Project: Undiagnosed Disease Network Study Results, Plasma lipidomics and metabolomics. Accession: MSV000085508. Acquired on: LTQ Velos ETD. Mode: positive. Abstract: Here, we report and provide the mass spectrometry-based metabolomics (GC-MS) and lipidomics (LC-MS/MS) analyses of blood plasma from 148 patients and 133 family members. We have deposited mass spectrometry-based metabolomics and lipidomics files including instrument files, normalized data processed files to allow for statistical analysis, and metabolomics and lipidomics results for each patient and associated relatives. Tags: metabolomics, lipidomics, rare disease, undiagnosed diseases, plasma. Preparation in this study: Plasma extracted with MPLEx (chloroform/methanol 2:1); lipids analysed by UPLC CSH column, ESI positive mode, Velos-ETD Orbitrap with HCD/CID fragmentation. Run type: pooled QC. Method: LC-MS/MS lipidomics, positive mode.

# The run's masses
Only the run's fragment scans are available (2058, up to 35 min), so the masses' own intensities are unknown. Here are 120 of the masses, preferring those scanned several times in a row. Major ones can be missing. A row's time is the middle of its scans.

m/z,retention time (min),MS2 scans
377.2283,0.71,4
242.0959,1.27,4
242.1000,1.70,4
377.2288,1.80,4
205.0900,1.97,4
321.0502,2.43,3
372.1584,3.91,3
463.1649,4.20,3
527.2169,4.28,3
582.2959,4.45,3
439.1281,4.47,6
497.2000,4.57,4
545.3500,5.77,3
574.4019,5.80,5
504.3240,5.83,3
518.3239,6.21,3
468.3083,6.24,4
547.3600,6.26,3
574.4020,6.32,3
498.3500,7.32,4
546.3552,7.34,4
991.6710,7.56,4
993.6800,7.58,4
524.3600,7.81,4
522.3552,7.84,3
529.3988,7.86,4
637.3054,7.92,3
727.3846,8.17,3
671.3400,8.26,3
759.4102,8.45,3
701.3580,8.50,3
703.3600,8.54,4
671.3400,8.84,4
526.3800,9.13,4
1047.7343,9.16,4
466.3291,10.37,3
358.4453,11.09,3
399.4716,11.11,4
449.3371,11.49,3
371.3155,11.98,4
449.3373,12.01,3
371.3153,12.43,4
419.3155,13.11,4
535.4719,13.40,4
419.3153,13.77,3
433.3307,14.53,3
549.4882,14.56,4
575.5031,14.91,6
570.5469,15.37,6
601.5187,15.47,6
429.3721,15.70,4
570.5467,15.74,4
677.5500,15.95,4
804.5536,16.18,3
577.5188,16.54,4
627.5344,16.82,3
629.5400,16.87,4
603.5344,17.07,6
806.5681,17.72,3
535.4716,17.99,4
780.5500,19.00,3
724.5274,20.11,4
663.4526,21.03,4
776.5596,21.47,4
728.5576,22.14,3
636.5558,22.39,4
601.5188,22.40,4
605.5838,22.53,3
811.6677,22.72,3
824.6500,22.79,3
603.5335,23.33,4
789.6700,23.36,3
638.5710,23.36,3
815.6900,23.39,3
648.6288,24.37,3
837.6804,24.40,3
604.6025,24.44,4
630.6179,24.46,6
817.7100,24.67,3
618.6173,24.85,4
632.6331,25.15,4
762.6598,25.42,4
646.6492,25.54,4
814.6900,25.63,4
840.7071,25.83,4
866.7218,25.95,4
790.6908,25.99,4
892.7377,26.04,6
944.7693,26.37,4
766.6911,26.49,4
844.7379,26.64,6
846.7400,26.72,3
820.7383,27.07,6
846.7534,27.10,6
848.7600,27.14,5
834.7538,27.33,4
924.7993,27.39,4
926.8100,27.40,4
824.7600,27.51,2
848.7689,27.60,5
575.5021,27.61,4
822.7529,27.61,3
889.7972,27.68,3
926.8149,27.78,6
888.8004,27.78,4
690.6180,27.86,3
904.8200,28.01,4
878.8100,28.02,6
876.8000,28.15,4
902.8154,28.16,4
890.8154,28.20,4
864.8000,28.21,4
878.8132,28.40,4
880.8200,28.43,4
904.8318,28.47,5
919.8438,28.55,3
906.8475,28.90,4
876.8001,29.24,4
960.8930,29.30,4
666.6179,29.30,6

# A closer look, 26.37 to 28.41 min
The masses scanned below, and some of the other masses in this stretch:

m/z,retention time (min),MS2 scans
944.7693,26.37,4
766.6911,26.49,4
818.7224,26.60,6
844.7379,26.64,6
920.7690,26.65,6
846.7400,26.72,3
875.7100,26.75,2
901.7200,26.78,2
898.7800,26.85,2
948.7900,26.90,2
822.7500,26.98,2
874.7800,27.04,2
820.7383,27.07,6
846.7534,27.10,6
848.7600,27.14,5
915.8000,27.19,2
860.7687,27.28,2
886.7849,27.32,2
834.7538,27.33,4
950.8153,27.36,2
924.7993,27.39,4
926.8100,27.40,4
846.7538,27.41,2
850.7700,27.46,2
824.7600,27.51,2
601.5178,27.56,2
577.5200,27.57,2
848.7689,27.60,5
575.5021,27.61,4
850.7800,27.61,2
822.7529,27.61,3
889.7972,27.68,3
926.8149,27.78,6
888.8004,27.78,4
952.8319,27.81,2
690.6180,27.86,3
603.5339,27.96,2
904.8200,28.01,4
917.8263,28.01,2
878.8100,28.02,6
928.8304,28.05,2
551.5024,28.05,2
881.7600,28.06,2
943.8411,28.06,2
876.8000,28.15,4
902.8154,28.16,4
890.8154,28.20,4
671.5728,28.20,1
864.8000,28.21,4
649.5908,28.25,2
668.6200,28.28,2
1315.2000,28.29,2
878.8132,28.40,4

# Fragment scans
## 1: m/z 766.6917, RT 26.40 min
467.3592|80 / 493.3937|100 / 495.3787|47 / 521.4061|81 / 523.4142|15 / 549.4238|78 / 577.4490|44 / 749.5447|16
Ion formula C47H92NO6+; adduct and structure open. This scan alone may not settle the call. Some main peaks are unassigned, so the spectrum may be mixed.

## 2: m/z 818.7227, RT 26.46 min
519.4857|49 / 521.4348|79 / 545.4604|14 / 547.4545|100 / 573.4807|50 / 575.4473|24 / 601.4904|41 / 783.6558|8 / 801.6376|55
Ion formula C51H96NO6+; adduct and structure open.

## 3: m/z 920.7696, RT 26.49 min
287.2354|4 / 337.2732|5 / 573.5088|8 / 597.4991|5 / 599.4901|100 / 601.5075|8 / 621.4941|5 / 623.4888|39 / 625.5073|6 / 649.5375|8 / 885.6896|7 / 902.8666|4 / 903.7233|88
Ion formula probably C59H102NO6+. Confidence 0.89.
Peak formulas, by exact mass: 623.4888: C40H65NO4+•; 599.4901: C38H65NO4+•; 573.5088: C34H69O6+; 337.2732: C21H37O3+

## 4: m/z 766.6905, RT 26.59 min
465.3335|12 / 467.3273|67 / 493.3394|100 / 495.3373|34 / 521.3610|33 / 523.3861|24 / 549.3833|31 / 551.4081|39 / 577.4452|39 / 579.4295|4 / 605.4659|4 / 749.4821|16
Ion formula C47H92NO6+; adduct and structure open. This scan alone may not settle the call. Some main peaks are unassigned, so the spectrum may be mixed.

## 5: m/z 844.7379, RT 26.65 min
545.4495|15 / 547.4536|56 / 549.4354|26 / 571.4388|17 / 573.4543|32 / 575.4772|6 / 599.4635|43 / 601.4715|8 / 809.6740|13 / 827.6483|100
Ion formula probably C53H98NO6+. Some main peaks are unassigned, so the spectrum may be mixed.

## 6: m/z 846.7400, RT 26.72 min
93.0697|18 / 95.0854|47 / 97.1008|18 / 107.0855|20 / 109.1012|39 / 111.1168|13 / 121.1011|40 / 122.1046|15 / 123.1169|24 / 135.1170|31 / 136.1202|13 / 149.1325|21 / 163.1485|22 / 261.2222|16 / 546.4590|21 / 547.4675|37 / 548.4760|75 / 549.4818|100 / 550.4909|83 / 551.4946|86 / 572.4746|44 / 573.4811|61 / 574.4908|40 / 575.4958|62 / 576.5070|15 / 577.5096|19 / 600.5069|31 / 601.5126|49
Low-mass fragments fit 163.1485 C12H19+, 149.1325 C11H17+, 135.1170 C10H15+, 123.1169 C9H15+, 121.1011 C9H13+, 111.1168 C8H15+, 109.1012 C8H13+, 107.0855 C8H11+, 97.1008 C7H13+, 95.0854 C7H11+, 93.0697 C7H9+.

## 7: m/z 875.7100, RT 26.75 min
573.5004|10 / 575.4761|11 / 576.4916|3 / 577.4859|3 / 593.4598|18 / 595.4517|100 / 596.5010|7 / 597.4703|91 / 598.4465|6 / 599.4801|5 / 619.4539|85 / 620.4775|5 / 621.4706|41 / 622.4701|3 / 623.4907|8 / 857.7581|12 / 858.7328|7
Ion formula C55H96NaO6+; adduct and structure open. This scan alone may not settle the call. Some main peaks are unassigned, so the spectrum may be mixed.

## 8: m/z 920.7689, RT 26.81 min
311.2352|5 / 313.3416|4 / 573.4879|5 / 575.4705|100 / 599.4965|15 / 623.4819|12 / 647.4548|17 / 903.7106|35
Ion formula probably C59H102NO6+. Confidence 0.79.
Peak formulas, by exact mass: 575.4705: C39H61NO2+•; 573.4879: C37H65O4+

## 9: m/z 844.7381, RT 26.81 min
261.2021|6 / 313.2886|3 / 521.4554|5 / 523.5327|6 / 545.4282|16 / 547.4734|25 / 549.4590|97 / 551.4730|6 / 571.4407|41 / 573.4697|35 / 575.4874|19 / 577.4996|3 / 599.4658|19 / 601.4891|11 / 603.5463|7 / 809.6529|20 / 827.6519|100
Ion formula C53H98NO6+; adduct and structure open. Some main peaks are unassigned, so the spectrum may be mixed.

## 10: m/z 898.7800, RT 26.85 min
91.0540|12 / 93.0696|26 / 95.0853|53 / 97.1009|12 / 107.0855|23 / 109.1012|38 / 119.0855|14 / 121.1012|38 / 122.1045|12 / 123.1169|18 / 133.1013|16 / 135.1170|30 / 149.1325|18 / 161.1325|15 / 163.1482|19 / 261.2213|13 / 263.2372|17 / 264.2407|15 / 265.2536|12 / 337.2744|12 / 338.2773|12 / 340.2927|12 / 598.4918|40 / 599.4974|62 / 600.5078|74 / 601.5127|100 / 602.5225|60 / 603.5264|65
Ion formula probably C57H102NO6+. What was isolated is the M+2 isotope of that ion.

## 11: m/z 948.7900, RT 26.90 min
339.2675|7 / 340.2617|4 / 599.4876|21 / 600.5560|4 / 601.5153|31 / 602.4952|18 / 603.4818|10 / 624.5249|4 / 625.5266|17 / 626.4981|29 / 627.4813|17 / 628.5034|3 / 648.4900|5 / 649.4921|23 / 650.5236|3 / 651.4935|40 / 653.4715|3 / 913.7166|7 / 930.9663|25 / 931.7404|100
Ion formula probably C61H104NO6+. What was isolated is the M+2 isotope of that ion.

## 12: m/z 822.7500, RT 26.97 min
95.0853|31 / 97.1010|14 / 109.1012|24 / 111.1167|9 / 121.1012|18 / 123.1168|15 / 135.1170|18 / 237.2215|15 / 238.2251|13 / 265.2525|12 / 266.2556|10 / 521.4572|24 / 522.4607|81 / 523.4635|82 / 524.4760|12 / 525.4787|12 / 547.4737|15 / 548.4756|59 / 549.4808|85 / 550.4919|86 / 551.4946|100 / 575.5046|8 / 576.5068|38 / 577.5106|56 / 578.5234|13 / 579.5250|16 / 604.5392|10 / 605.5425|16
Low-mass fragments fit 135.1170 C10H15+, 123.1168 C9H15+, 121.1012 C9H13+, 111.1167 C8H15+, 109.1012 C8H13+, 97.1010 C7H13+, 95.0853 C7H11+.

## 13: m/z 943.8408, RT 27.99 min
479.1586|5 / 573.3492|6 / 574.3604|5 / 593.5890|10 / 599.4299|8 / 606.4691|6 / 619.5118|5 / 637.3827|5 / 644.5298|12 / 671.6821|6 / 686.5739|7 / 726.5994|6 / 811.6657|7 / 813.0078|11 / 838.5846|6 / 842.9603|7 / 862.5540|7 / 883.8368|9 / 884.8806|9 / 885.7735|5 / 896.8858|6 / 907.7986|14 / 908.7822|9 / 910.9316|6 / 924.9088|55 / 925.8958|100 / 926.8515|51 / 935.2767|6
Ion formula probably C59H111N2O6+. Another ion of the same compound would help confirm this. Some main peaks are unassigned, so the spectrum may be mixed.

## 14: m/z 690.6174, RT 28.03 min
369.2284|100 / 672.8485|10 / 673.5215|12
Ion formula probably C47H80NO2+. This scan alone may not settle the call. Some main peaks are unassigned, so the spectrum may be mixed.

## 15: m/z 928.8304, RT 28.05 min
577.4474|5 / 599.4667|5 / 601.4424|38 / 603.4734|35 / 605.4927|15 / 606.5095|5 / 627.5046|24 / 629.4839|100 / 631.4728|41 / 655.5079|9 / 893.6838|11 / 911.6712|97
Ion formula probably C59H110NO6+. Some main peaks are unassigned, so the spectrum may be mixed.

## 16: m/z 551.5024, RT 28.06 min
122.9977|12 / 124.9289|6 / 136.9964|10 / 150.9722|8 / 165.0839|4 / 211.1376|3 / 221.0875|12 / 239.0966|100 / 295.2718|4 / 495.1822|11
Ion formula C35H67O4+; adduct and structure open. This scan alone may not settle the call. Some main peaks are unassigned, so the spectrum may be mixed.

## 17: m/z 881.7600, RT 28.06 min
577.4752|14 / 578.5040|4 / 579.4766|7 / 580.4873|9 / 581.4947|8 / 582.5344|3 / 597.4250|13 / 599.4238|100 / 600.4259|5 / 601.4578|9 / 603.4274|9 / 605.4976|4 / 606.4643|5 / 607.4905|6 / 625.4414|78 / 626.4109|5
Ion formula probably C55H102NaO6+. This scan alone may not settle the call.

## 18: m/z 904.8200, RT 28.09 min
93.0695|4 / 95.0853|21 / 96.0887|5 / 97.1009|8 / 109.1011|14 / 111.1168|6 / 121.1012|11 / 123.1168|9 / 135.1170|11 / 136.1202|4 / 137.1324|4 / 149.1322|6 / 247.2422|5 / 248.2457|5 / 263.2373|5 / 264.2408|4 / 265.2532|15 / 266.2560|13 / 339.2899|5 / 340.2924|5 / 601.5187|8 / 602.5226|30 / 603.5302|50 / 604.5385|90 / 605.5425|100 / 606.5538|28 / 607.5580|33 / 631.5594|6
Ion formula probably C57H108NO6+. What was isolated is the M+2 isotope of that ion.

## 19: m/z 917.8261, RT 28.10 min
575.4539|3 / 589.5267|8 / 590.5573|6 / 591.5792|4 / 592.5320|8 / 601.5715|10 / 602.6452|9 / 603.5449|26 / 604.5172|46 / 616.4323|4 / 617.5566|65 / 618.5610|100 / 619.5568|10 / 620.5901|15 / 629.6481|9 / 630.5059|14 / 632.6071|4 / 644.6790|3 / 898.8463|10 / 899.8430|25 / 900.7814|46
Ion formula probably C57H109N2O6+. This scan alone may not settle the call.

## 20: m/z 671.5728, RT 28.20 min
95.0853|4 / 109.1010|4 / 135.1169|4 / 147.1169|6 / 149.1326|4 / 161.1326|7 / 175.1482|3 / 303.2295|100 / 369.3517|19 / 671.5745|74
Tentatively the lipid CE 18:2 (C45H76O2, [M+Na]+). Confidence 0.58.
Peak formulas, by exact mass: 671.5745: C45H76NaO2+ precursor; 369.3517: C27H45+; 303.2295: C18H32NaO2+; 161.1326: C12H17+; 149.1326: C11H17+; 147.1169: C11H15+

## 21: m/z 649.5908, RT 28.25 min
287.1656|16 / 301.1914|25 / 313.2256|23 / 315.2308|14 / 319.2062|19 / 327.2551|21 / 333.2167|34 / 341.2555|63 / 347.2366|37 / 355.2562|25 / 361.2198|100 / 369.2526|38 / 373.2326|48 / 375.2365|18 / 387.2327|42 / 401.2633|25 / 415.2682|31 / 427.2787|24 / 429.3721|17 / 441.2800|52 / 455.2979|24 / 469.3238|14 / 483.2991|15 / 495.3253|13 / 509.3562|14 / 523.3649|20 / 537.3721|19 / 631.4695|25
Comes out with scan 20, and the two masses fit one molecule, C45H76O2, as [M+Na]+ there and [M+H]+ here. The ion is then C45H77O2+.

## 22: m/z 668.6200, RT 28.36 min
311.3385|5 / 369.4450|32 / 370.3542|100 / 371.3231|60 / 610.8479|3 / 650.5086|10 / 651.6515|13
Ion formula probably C41H82NO5+. This scan alone may not settle the call.

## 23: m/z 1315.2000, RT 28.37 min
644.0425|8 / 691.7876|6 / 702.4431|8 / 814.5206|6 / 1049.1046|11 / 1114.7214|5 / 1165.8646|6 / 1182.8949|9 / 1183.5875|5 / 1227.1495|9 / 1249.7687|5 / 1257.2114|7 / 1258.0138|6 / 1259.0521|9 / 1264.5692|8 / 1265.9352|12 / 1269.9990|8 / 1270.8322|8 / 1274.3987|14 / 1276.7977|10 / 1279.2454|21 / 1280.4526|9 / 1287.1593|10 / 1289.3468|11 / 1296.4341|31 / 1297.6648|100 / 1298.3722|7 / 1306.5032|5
Ion formula probably C90H156NO4+. Another ion of the same compound would help confirm this.

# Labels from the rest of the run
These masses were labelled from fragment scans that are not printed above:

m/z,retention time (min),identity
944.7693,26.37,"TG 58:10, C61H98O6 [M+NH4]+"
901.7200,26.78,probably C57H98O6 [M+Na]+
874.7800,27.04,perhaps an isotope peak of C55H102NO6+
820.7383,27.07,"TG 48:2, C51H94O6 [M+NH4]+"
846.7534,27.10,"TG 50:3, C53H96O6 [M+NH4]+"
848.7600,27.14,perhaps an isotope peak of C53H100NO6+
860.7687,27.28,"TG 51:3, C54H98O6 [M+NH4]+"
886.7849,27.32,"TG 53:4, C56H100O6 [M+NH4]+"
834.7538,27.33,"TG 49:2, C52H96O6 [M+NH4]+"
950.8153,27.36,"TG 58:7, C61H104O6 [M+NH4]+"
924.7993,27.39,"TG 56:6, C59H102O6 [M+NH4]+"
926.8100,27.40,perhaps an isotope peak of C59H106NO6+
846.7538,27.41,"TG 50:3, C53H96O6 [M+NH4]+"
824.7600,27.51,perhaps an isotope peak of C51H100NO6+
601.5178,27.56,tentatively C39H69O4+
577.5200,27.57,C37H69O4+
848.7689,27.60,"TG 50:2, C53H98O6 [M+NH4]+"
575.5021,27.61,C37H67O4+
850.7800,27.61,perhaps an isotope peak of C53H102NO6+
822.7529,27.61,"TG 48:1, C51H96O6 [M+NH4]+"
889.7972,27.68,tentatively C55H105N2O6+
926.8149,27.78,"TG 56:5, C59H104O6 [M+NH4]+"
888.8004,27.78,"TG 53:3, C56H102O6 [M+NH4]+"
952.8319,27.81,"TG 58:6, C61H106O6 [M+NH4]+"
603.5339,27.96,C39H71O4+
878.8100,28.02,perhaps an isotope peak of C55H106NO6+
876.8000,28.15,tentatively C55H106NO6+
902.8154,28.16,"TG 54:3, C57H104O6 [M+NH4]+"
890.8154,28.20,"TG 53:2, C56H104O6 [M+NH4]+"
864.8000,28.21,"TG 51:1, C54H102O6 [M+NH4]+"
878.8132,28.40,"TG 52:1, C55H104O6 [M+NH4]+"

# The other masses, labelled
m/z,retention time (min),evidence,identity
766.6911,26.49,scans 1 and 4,probably C47H92NO6+ (the spectrum may be mixed)
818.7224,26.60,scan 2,probably C51H96NO6+
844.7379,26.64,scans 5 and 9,tentatively C53H98NO6+ (the spectrum may be mixed)
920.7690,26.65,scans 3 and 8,tentatively C59H102NO6+
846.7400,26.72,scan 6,unknown
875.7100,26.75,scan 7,probably C55H96NaO6+ (the spectrum may be mixed)
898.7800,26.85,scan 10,perhaps an isotope peak of C57H102NO6+
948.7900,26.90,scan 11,perhaps an isotope peak of C61H104NO6+
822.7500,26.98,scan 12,unknown
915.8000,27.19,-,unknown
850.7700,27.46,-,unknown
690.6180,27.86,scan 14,tentatively C47H80NO2+ (the spectrum may be mixed)
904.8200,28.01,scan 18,perhaps an isotope peak of C57H108NO6+
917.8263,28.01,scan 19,tentatively C57H109N2O6+
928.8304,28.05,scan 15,tentatively C59H110NO6+ (the spectrum may be mixed)
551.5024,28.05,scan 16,probably C35H67O4+ (the spectrum may be mixed)
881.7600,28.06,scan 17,tentatively C55H102NaO6+
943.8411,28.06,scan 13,tentatively C59H111N2O6+ (the spectrum may be mixed)
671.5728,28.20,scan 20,"tentatively CE 18:2, C45H76O2 [M+Na]+"
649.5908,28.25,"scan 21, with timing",probably [M+H]+ of the molecule that gives 671.5728 (tentatively CE 18:2)
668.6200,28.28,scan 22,tentatively C41H82NO5+
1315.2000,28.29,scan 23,tentatively C90H156NO4+

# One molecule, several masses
- At 28.20 min, 2 masses probably come from one molecule, tentatively CE 18:2 (C45H76O2): 671.5728 [M+Na]+ and 649.5908 [M+H]+.